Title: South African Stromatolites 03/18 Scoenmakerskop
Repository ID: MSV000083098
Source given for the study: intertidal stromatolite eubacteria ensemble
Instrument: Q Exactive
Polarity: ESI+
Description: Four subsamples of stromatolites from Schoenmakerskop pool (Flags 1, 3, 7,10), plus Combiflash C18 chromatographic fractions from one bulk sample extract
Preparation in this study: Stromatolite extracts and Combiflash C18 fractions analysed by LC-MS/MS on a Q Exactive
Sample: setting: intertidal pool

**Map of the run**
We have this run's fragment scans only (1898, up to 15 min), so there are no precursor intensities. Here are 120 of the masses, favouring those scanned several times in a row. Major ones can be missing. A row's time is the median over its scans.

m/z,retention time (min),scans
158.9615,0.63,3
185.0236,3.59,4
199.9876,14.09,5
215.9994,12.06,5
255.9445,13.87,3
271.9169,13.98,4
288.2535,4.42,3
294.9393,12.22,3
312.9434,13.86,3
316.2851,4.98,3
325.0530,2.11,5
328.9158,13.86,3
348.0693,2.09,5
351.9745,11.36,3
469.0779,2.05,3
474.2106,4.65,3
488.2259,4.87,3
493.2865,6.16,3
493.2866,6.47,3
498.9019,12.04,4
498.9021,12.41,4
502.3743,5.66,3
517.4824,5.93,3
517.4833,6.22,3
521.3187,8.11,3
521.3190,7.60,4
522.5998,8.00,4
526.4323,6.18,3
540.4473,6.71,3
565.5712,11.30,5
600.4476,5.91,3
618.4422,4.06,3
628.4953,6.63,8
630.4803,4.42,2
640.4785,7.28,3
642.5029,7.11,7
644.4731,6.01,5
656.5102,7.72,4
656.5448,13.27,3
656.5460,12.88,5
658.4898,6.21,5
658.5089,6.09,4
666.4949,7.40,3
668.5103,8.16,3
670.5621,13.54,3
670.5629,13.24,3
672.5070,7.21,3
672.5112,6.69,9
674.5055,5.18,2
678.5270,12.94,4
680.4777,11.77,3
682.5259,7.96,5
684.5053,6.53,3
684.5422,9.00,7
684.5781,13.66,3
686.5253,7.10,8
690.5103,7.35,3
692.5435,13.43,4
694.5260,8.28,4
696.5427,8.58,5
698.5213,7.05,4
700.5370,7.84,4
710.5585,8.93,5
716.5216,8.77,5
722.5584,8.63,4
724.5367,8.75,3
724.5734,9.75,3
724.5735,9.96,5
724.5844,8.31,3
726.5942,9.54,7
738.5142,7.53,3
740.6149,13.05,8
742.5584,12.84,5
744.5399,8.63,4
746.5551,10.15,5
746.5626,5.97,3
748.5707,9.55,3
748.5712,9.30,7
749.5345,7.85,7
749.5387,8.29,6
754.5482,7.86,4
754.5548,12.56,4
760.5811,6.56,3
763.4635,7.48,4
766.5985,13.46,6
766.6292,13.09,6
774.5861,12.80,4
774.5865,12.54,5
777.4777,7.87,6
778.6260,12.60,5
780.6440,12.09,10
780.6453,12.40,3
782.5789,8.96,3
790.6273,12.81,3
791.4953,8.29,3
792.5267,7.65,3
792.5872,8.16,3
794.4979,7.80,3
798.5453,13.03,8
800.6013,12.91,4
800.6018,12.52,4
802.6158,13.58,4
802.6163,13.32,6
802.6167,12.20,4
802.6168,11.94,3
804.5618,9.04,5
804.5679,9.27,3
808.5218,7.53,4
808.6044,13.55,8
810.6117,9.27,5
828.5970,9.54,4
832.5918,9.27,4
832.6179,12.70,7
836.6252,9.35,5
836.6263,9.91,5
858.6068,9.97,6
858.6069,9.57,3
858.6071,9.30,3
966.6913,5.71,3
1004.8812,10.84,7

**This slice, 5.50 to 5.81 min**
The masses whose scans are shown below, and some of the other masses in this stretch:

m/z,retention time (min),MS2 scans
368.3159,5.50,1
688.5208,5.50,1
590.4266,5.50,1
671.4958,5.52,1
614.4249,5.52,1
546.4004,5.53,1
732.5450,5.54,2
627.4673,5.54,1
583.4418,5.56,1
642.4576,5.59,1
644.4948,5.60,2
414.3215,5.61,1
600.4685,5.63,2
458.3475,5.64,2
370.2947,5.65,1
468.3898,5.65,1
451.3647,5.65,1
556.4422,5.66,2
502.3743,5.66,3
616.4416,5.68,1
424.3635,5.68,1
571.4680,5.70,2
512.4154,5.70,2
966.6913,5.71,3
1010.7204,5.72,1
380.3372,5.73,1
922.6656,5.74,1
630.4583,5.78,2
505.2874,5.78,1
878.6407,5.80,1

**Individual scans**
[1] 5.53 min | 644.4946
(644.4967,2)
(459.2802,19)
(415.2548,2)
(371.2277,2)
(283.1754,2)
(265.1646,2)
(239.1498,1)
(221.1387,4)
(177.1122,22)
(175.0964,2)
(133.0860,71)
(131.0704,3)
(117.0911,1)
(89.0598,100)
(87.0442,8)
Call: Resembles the [M+NH4]+ spectrum of Polidocanol (CCCCCCCCCCCCOCCOCCOCCOCCOCCOCCOCCOCCOCCO, m/z 600.4681); the precursor differs by +C2H4O. (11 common, 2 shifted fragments) Formula C32H66O11, [M+NH4]+. Treat the relationship as a lead only.
Assigned peaks: 644.4967 = precursor; 459.2802 = C20H43O11+; 415.2548 = C18H39O10+; 371.2277 = C16H35O9+; 283.1754 = C12H27O7+; 265.1646 = C12H25O6+; 239.1498 = C10H23O6+; 221.1387 = C10H21O5+; 177.1122 = C8H17O4+; 175.0964 = C8H15O4+; 133.0860 = C6H13O3+; 131.0704 = C6H11O3+; 117.0911 = C6H13O2+; 89.0598 = C4H9O2+; 87.0442 = C4H7O2+

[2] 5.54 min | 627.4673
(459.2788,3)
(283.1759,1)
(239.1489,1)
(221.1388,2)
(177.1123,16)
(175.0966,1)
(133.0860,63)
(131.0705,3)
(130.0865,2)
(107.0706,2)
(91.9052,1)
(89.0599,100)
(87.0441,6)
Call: Appears at about the same time as scan 1, and the two masses fit one molecule, C32H66O11, as [M+NH4]+ there and [M+H]+ here. [M+H]+ of C32H66O11; a weak lead is CCCCCCCCCCCCOCCOCCOCCOCCOCCOCCOCCOCCOCCOCCO or something close to it. (p = 0.54). Likely class: Organooxygen compounds.
Assigned peaks: 177.1123 = C8H17O4+; 133.0860 = C6H13O3+; 89.0599 = C4H9O2+; 87.0441 = C4H7O2+

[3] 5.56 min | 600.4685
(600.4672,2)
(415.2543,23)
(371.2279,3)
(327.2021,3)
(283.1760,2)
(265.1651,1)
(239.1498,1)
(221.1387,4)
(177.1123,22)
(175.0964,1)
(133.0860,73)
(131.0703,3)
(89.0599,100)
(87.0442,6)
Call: [M+NH4]+ of C30H62O10; probably Polidocanol, CCCCCCCCCCCCOCCOCCOCCOCCOCCOCCOCCOCCOCCO or a near isomer. (p = 0.86). Likely class: Organooxygen compounds.
Assigned peaks: 600.4672 = precursor; 415.2543 = C18H39O10+; 177.1123 = C8H17O4+; 133.0860 = C6H13O3+; 89.0599 = C4H9O2+; 87.0442 = C4H7O2+

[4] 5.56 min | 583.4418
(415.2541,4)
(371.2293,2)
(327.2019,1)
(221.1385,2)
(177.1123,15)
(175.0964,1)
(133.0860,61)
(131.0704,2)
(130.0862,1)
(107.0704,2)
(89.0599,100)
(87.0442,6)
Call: Elutes with scan 3, and together they fit one molecule, C30H62O10, as [M+NH4]+ there and [M+H]+ here. [M+H]+ of C30H62O10: Polidocanol, CCCCCCCCCCCCOCCOCCOCCOCCOCCOCCOCCOCCOCCO, or an isomer much like it. (p = 0.94). Likely class: Organooxygen compounds.
Assigned peaks: 177.1123 = C8H17O4+; 133.0860 = C6H13O3+; 89.0599 = C4H9O2+; 87.0442 = C4H7O2+

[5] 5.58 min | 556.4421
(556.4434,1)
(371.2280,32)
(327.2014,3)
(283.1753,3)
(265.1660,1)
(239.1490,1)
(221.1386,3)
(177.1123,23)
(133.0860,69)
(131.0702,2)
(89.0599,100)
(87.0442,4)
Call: [M+NH4]+ of C28H58O9; probably Octaethylene glycol monododecyl ether, CCCCCCCCCCCCOCCOCCOCCOCCOCCOCCOCCOCCO or a near isomer. (p = 0.75). Likely class: Organooxygen compounds.
Assigned peaks: 556.4434 = precursor; 371.2280 = C16H35O9+; 177.1123 = C8H17O4+; 133.0860 = C6H13O3+; 89.0599 = C4H9O2+

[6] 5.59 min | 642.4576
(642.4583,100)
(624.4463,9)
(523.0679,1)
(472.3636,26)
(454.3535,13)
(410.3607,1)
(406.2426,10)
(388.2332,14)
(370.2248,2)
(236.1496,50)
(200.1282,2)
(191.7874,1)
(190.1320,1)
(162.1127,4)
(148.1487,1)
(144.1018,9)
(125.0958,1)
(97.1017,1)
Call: Ion C35H64NO9+; neutral C35H63NO9, RDBE 5; structure open.
Assigned peaks: 642.4583 = precursor; 624.4463 = C35H62NO8+; 472.3636 = C26H50NO6+; 454.3535 = C26H48NO5+; 406.2426 = C19H36NO8+; 388.2332 = C19H34NO7+; 236.1496 = C10H22NO5+; 162.1127 = C7H16NO3+; 144.1018 = C7H14NO2+

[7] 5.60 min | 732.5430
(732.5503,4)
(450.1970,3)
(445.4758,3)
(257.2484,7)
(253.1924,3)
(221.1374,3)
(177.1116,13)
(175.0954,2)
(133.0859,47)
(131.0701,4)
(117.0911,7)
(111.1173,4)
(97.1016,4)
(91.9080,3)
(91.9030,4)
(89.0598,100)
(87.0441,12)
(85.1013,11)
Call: [M+NH4]+ of C36H74O13; a weak lead is CCCCCCCCCCCCOCCOCCOCCOCCOCCOCCOCCOCCOCCOCCOCCOCCO or something close to it. (p = 0.54). Likely class: Organooxygen compounds.
Assigned peaks: 732.5503 = precursor; 257.2484 = C16H33O2+; 177.1116 = C8H17O4+; 133.0859 = C6H13O3+; 131.0701 = C6H11O3+; 117.0911 = C6H13O2+; 97.1016 = C7H13+; 89.0598 = C4H9O2+; 87.0441 = C4H7O2+; 85.1013 = C6H13+

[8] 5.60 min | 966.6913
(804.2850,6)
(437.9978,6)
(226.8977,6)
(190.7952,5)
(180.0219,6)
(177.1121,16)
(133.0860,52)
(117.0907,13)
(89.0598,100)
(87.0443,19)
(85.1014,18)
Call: [M+NH4]+ of C47H96O18; a weak lead is CCCCCCCCCCCCCOCCOCCOCCOCCOCCOCCOCCOCCOCCOCCOCCOCCOCCOCCOCCOCCOCCO or something close to it. (p = 0.50).
Assigned peaks: 177.1121 = C8H17O4+; 133.0860 = C6H13O3+; 117.0907 = C6H13O2+; 89.0598 = C4H9O2+; 87.0443 = C4H7O2+; 85.1014 = C6H13+
Chance of each structure for C47H96O18 [M+NH4]+: CCCCCCCCCCCCCOCCOCCOCCOCCOCCOCCOCCOCCOCCOCCOCCOCCOCCOCCOCCOCCOCCO 30%; CC(C)CCCCCCCCCCOCCOCCOCCOCCOCCOCCOCCOCCOCCOCCOCCOCCOCCOCCOCCOCCOCCO 11%; none of these 59%

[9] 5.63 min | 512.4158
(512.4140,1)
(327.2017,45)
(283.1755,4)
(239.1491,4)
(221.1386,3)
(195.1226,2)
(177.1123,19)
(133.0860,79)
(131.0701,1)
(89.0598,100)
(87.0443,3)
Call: Likely formula C26H54O8 ([M+NH4]+, ion C26H58NO8+). (p = 0.96). Likely class: Organooxygen compounds.
Assigned peaks: 512.4140 = precursor; 327.2017 = C14H31O8+; 283.1755 = C12H27O7+; 177.1123 = C8H17O4+; 133.0860 = C6H13O3+; 89.0598 = C4H9O2+

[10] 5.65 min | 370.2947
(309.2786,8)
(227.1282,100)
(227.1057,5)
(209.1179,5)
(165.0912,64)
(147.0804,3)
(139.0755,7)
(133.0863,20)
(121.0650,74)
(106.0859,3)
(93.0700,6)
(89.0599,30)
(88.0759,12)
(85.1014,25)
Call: Likely formula C21H36O4 ([M+NH4]+, ion C21H40NO4+). (p = 0.99). Likely class: Phenol ethers.
Assigned peaks: 309.2786 = C20H37O2+; 227.1282 = C12H19O4+; 165.0912 = C10H13O2+; 139.0755 = C8H11O2+; 121.0650 = C8H9O+; 93.0700 = C7H9+; 85.1014 = C6H13+
Chance of each structure for C21H36O4 [M+NH4]+: CCCCCCC(C)(C)c1ccc(OCCOCCOCCO)cc1 29%; none of these 71%

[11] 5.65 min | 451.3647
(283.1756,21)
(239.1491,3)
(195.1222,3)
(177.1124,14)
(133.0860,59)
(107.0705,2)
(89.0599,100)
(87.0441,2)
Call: [M+H]+ of C24H50O7; a weak lead is Hexaethylene glycol monododecyl ether, CCCCCCCCCCCCOCCOCCOCCOCCOCCOCCO or something close to it. (p = 0.55). Likely class: Organooxygen compounds.
Assigned peaks: 283.1756 = C12H27O7+

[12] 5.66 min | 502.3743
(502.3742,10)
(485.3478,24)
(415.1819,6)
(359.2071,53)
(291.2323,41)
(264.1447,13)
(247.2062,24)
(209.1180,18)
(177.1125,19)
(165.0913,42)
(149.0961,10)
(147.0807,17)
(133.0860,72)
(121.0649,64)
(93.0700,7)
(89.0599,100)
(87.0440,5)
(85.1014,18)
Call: Likely formula C27H48O7 ([M+NH4]+, ion C27H52NO7+). (p = 1.00). Likely class: Benzene and substituted derivatives.
Assigned peaks: 502.3742 = precursor; 485.3478 = C27H49O7+; 359.2071 = C18H31O7+; 264.1447 = C11H22NO6+; 247.2062 = C17H27O+; 209.1180 = C12H17O3+; 165.0913 = C10H13O2+; 149.0961 = C10H13O+; 147.0807 = C10H11O+; 121.0649 = C8H9O+; 93.0700 = C7H9+; 87.0440 = C4H7O2+; 85.1014 = C6H13+
Chance of each structure for C27H48O7 [M+NH4]+: CCCCCCC(C)(C)c1ccc(OCCOCCOCCOCCOCCOCCO)cc1 21%; CCCCCCCCCc1ccc(OCCOCCOCCOCCOCCOCCO)cc1 14%; none of these 65%

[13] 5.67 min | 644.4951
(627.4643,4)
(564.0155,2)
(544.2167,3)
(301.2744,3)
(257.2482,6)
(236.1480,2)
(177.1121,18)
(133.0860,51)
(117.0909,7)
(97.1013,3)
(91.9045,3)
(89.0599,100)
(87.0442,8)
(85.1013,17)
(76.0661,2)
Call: Elutes with scan 2, and the two masses fit one molecule, C32H66O11, as [M+H]+ there and [M+NH4]+ here. [M+NH4]+ of C32H66O11; a weak lead is CCCCCCCCCCCCOCCOCCOCCOCCOCCOCCOCCOCCOCCOCCO or something close to it. (p = 0.67). Likely class: Organooxygen compounds.
Assigned peaks: 257.2482 = C16H33O2+; 177.1121 = C8H17O4+; 133.0860 = C6H13O3+; 117.0909 = C6H13O2+; 89.0599 = C4H9O2+; 87.0442 = C4H7O2+; 85.1013 = C6H13+

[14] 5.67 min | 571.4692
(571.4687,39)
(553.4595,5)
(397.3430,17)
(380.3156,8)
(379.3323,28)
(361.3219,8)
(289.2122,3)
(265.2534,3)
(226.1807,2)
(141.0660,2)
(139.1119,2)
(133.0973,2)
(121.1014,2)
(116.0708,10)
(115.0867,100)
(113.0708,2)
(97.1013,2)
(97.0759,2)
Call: Likely formula C32H62N2O6 ([M+H]+, ion C32H63N2O6+). (p = 0.99). Likely class: Carboxylic acids and derivatives.
Assigned peaks: 571.4687 = precursor; 553.4595 = C32H61N2O5+; 397.3430 = C23H45N2O3+; 380.3156 = C23H42NO3+; 379.3323 = C23H43N2O2+; 116.0708 = C5H10NO2+; 115.0867 = C5H11N2O+

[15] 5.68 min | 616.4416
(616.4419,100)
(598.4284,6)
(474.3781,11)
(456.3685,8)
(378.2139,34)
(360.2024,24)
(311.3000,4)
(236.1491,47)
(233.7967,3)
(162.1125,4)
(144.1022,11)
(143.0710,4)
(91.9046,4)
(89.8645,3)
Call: Candidate ion formulas, none certain: C33H62NO9+, score 0.89. Top candidate: [M+H]+ of C33H61NO9. Under C33H62NO9+: assigned ions: 474.3781 C26H52NO6+, 456.3685 C26H50NO5+, 378.2139 C17H32NO8+, 360.2024 C17H30NO7+, 236.1491 C10H22NO5+, 162.1125 C7H16NO3+, 144.1022 C7H14NO2+, 143.0710 C7H11O3+.

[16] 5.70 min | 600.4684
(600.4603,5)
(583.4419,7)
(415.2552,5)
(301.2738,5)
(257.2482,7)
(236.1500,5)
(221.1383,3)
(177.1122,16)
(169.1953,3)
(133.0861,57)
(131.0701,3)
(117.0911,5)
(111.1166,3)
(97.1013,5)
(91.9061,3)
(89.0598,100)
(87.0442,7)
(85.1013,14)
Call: Likely formula C30H62O10 ([M+NH4]+, ion C30H66NO10+). (p = 0.96). Likely class: Organooxygen compounds.
Assigned peaks: 583.4419 = C30H63O10+; 415.2552 = C18H39O10+; 301.2738 = C18H37O3+; 257.2482 = C16H33O2+; 236.1500 = C10H22NO5+; 177.1122 = C8H17O4+; 133.0861 = C6H13O3+; 117.0911 = C6H13O2+; 97.1013 = C7H13+; 89.0598 = C4H9O2+; 87.0442 = C4H7O2+; 85.1013 = C6H13+
Chance of each structure for C30H62O10 [M+NH4]+: CCCCCCCCCCOCC(C)OCC(C)OCCOCCOCCOCCOCCOCCOCCO 51%; Polidocanol, CCCCCCCCCCCCOCCOCCOCCOCCOCCOCCOCCOCCOCCO 3%; none of these 46%

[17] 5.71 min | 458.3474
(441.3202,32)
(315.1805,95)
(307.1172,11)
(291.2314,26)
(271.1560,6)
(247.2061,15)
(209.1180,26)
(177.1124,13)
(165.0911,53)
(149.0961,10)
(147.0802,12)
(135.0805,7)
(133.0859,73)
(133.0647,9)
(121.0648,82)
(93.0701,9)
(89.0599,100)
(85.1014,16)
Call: Likely formula C25H44O6 ([M+NH4]+, ion C25H48NO6+). (p = 0.99). Likely class: Benzene and substituted derivatives.
Assigned peaks: 441.3202 = C25H45O6+; 315.1805 = C16H27O6+; 247.2061 = C17H27O+; 209.1180 = C12H17O3+; 165.0911 = C10H13O2+; 149.0961 = C10H13O+; 147.0802 = C10H11O+; 135.0805 = C9H11O+; 133.0647 = C9H9O+; 121.0648 = C8H9O+; 93.0701 = C7H9+; 85.1014 = C6H13+
Chance of each structure for C25H44O6 [M+NH4]+: CCCCCCC(C)(C)c1ccc(OCCOCCOCCOCCOCCO)cc1 28%; CCCCCCCCCc1ccc(OCCOCCOCCOCCOCCO)cc1 14%; none of these 58%

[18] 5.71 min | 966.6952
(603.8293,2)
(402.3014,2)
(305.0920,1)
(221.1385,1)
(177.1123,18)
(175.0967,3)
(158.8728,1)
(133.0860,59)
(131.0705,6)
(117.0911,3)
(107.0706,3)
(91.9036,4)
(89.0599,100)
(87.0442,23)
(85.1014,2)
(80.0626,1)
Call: [M+NH4]+ of C47H96O18; a weak lead is CCCCCCCCCCCCCOCCOCCOCCOCCOCCOCCOCCOCCOCCOCCOCCOCCOCCOCCOCCOCCOCCO or something close to it. (p = 0.51).
Assigned peaks: 177.1123 = C8H17O4+; 133.0860 = C6H13O3+; 131.0705 = C6H11O3+; 89.0599 = C4H9O2+; 87.0442 = C4H7O2+
Chance of each structure for C47H96O18 [M+NH4]+: CCCCCCCCCCCCCOCCOCCOCCOCCOCCOCCOCCOCCOCCOCCOCCOCCOCCOCCOCCOCCOCCO 30%; CC(C)CCCCCCCCCCOCCOCCOCCOCCOCCOCCOCCOCCOCCOCCOCCOCCOCCOCCOCCOCCOCCO 11%; none of these 59%

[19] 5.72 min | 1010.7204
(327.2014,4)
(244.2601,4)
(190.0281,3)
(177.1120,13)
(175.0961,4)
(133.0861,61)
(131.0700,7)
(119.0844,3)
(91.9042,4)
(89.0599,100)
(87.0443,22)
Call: Best ion formula, uncertain: C49H104NO19+. (p = 0.68).
Assigned peaks: 177.1120 = C8H17O4+; 133.0861 = C6H13O3+; 131.0700 = C6H11O3+; 89.0599 = C4H9O2+; 87.0443 = C4H7O2+
Chance of each structure for C49H100O19 [M+NH4]+: CCCCCCCCCCCCCOCCOCCOCCOCCOCCOCCOCCOCCOCCOCCOCCOCCOCCOCCOCCOCCOCCOCCO 38%; CC(C)CCCCCCCCCCOCCOCCOCCOCCOCCOCCOCCOCCOCCOCCOCCOCCOCCOCCOCCOCCOCCOCCO 11%; none of these 51%

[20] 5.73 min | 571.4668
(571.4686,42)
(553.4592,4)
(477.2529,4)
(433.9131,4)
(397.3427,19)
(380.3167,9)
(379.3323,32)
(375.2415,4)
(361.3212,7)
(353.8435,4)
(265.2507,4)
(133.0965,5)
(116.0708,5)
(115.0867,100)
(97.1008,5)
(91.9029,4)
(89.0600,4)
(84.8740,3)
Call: Likely formula C32H62N2O6 ([M+H]+, ion C32H63N2O6+). (p = 0.97). Likely class: Carboxylic acids and derivatives.
Assigned peaks: 571.4686 = precursor; 553.4592 = C32H61N2O5+; 397.3427 = C23H45N2O3+; 380.3167 = C23H42NO3+; 379.3323 = C23H43N2O2+; 133.0965 = C5H13N2O2+; 116.0708 = C5H10NO2+; 115.0867 = C5H11N2O+; 97.1008 = C7H13+

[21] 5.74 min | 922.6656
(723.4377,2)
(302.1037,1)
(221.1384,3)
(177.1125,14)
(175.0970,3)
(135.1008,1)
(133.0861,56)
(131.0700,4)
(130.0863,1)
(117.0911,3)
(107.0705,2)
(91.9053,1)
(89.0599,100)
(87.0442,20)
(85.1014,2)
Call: [M+NH4]+ of C45H92O17; a weak lead is CCCCCCCCCCCCCOCCOCCOCCOCCOCCOCCOCCOCCOCCOCCOCCOCCOCCOCCOCCOCCO or something close to it. (p = 0.50). Likely class: Organooxygen compounds.
Assigned peaks: 177.1125 = C8H17O4+; 133.0861 = C6H13O3+; 131.0700 = C6H11O3+; 89.0599 = C4H9O2+; 87.0442 = C4H7O2+
Chance of each structure for C45H92O17 [M+NH4]+: CCCCCCCCCCCCCOCCOCCOCCOCCOCCOCCOCCOCCOCCOCCOCCOCCOCCOCCOCCOCCO 41%; CC(C)CCCCCCCCCCOCCOCCOCCOCCOCCOCCOCCOCCOCCOCCOCCOCCOCCOCCOCCOCCO 3%; none of these 56%

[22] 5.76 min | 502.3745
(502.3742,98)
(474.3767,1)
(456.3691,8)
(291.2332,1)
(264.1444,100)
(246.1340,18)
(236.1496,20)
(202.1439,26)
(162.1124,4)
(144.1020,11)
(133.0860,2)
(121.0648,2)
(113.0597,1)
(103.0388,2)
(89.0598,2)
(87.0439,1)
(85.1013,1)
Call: Best ion formula, uncertain: C27H52NO7+.
Assigned peaks: 502.3742 = precursor; 456.3691 = C26H50NO5+; 264.1444 = C11H22NO6+; 246.1340 = C11H20NO5+; 236.1496 = C10H22NO5+; 202.1439 = C10H20NO3+; 144.1020 = C7H14NO2+

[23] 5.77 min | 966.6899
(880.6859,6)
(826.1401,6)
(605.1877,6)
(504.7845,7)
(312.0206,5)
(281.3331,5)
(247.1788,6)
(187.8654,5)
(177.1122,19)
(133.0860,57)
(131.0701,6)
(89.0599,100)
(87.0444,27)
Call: Likely formula C47H96O18 ([M+NH4]+, ion C47H100NO18+). (p = 0.90).
Assigned peaks: 312.0206 = C8H10NO12+; 177.1122 = C8H17O4+; 133.0860 = C6H13O3+; 131.0701 = C6H11O3+; 89.0599 = C4H9O2+; 87.0444 = C4H7O2+
Chance of each structure for C47H96O18 [M+NH4]+: CCCCCCCCCCCCCOCCOCCOCCOCCOCCOCCOCCOCCOCCOCCOCCOCCOCCOCCOCCOCCOCCO 30%; CC(C)CCCCCCCCCCOCCOCCOCCOCCOCCOCCOCCOCCOCCOCCOCCOCCOCCOCCOCCOCCOCCO 11%; none of these 59%

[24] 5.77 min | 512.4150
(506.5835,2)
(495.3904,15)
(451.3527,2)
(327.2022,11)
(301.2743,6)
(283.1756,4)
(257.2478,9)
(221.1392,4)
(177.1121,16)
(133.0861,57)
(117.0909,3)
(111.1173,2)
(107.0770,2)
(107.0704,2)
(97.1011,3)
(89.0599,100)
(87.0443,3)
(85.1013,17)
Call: [M+NH4]+ of C26H54O8; probably Dodecylheptaglycol, CCCCCCCCCCCCOCCOCCOCCOCCOCCOCCOCCO or a near isomer. (p = 0.70). Likely class: Organooxygen compounds.
Assigned peaks: 495.3904 = C26H55O8+; 327.2022 = C14H31O8+; 257.2478 = C16H33O2+; 177.1121 = C8H17O4+; 133.0861 = C6H13O3+; 89.0599 = C4H9O2+; 85.1013 = C6H13+

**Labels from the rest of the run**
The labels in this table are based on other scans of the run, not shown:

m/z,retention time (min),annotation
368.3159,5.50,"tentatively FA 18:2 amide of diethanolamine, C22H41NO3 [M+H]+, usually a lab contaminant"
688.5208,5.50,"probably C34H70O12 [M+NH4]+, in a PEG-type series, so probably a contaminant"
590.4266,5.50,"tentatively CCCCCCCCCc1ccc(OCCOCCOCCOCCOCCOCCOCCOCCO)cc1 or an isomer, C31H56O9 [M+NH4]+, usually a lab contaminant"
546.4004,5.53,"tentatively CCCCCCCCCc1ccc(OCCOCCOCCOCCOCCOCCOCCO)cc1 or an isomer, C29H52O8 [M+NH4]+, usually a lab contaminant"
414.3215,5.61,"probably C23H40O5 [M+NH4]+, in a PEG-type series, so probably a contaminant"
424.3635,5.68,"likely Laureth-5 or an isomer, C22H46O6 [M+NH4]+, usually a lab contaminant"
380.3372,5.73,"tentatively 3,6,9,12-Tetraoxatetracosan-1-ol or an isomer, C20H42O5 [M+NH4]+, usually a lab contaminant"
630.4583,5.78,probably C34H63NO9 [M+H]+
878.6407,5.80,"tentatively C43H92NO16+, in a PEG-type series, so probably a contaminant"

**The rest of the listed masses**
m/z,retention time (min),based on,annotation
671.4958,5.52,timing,"probably [M+H]+ of the molecule that gives 688.5208 (C34H70O12), in a PEG-type series, so probably a contaminant"
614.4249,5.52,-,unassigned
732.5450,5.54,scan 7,"tentatively CCCCCCCCCCCCOCCOCCOCCOCCOCCOCCOCCOCCOCCOCCOCCOCCO or an isomer, C36H74O13 [M+NH4]+, usually a lab contaminant"
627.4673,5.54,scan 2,"tentatively CCCCCCCCCCCCOCCOCCOCCOCCOCCOCCOCCOCCOCCOCCO or an isomer, C32H66O11 [M+H]+, usually a lab contaminant"
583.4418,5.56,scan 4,"Polidocanol or an isomer, C30H62O10 [M+H]+, usually a lab contaminant"
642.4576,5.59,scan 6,C35H64NO9+
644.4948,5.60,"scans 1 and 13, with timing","probably [M+NH4]+ of the molecule that gives 627.4673 (tentatively CCCCCCCCCCCCOCCOCCOCCOCCOCCOCCOCCOCCOCCOCCO or an isomer), usually a lab contaminant"
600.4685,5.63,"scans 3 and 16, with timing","probably [M+NH4]+ of the molecule that gives 583.4418 (Polidocanol or an isomer), usually a lab contaminant"
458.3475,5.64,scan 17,"probably C25H44O6 [M+NH4]+, in a PEG-type series, so probably a contaminant"
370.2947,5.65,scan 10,"probably C21H36O4 [M+NH4]+, in a PEG-type series, so probably a contaminant"
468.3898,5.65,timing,"probably [M+NH4]+ of the molecule that gives 451.3647 (tentatively Hexaethylene glycol monododecyl ether or an isomer), usually a lab contaminant"
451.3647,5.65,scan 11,"tentatively Hexaethylene glycol monododecyl ether or an isomer, C24H50O7 [M+H]+, usually a lab contaminant"
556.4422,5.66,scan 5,"likely Octaethylene glycol monododecyl ether or an isomer, C28H58O9 [M+NH4]+, usually a lab contaminant"
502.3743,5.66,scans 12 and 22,"probably C27H48O7 [M+NH4]+, in a PEG-type series, so probably a contaminant"
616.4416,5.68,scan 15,unassigned
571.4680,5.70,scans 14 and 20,probably C32H62N2O6 [M+H]+
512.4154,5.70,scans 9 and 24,"likely Dodecylheptaglycol or an isomer, C26H54O8 [M+NH4]+, usually a lab contaminant"
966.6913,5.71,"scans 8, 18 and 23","tentatively CCCCCCCCCCCCCOCCOCCOCCOCCOCCOCCOCCOCCOCCOCCOCCOCCOCCOCCOCCOCCOCCO or an isomer, C47H96O18 [M+NH4]+, usually a lab contaminant"
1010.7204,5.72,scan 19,"tentatively C49H104NO19+, in a PEG-type series, so probably a contaminant"
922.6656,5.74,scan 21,"tentatively CCCCCCCCCCCCCOCCOCCOCCOCCOCCOCCOCCOCCOCCOCCOCCOCCOCCOCCOCCOCCO or an isomer, C45H92O17 [M+NH4]+, usually a lab contaminant"
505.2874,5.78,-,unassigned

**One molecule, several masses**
- At 5.50 min, 2 masses probably come from one molecule, C34H70O12, in a PEG-type series, so probably a contaminant: 688.5208 [M+NH4]+ and 671.4958 [M+H]+.
- At 5.54 min, 2 masses probably come from one molecule, tentatively CCCCCCCCCCCCOCCOCCOCCOCCOCCOCCOCCOCCOCCOCCO or an isomer (C32H66O11), usually a lab contaminant: 627.4673 [M+H]+ and 644.4948 [M+NH4]+.
- At 5.56 min, 2 masses probably come from one molecule, Polidocanol or an isomer (C30H62O10), usually a lab contaminant: 583.4418 [M+H]+ and 600.4685 [M+NH4]+.
- At 5.65 min, 2 masses probably come from one molecule, tentatively Hexaethylene glycol monododecyl ether or an isomer (C24H50O7), usually a lab contaminant: 451.3647 [M+H]+ and 468.3898 [M+NH4]+.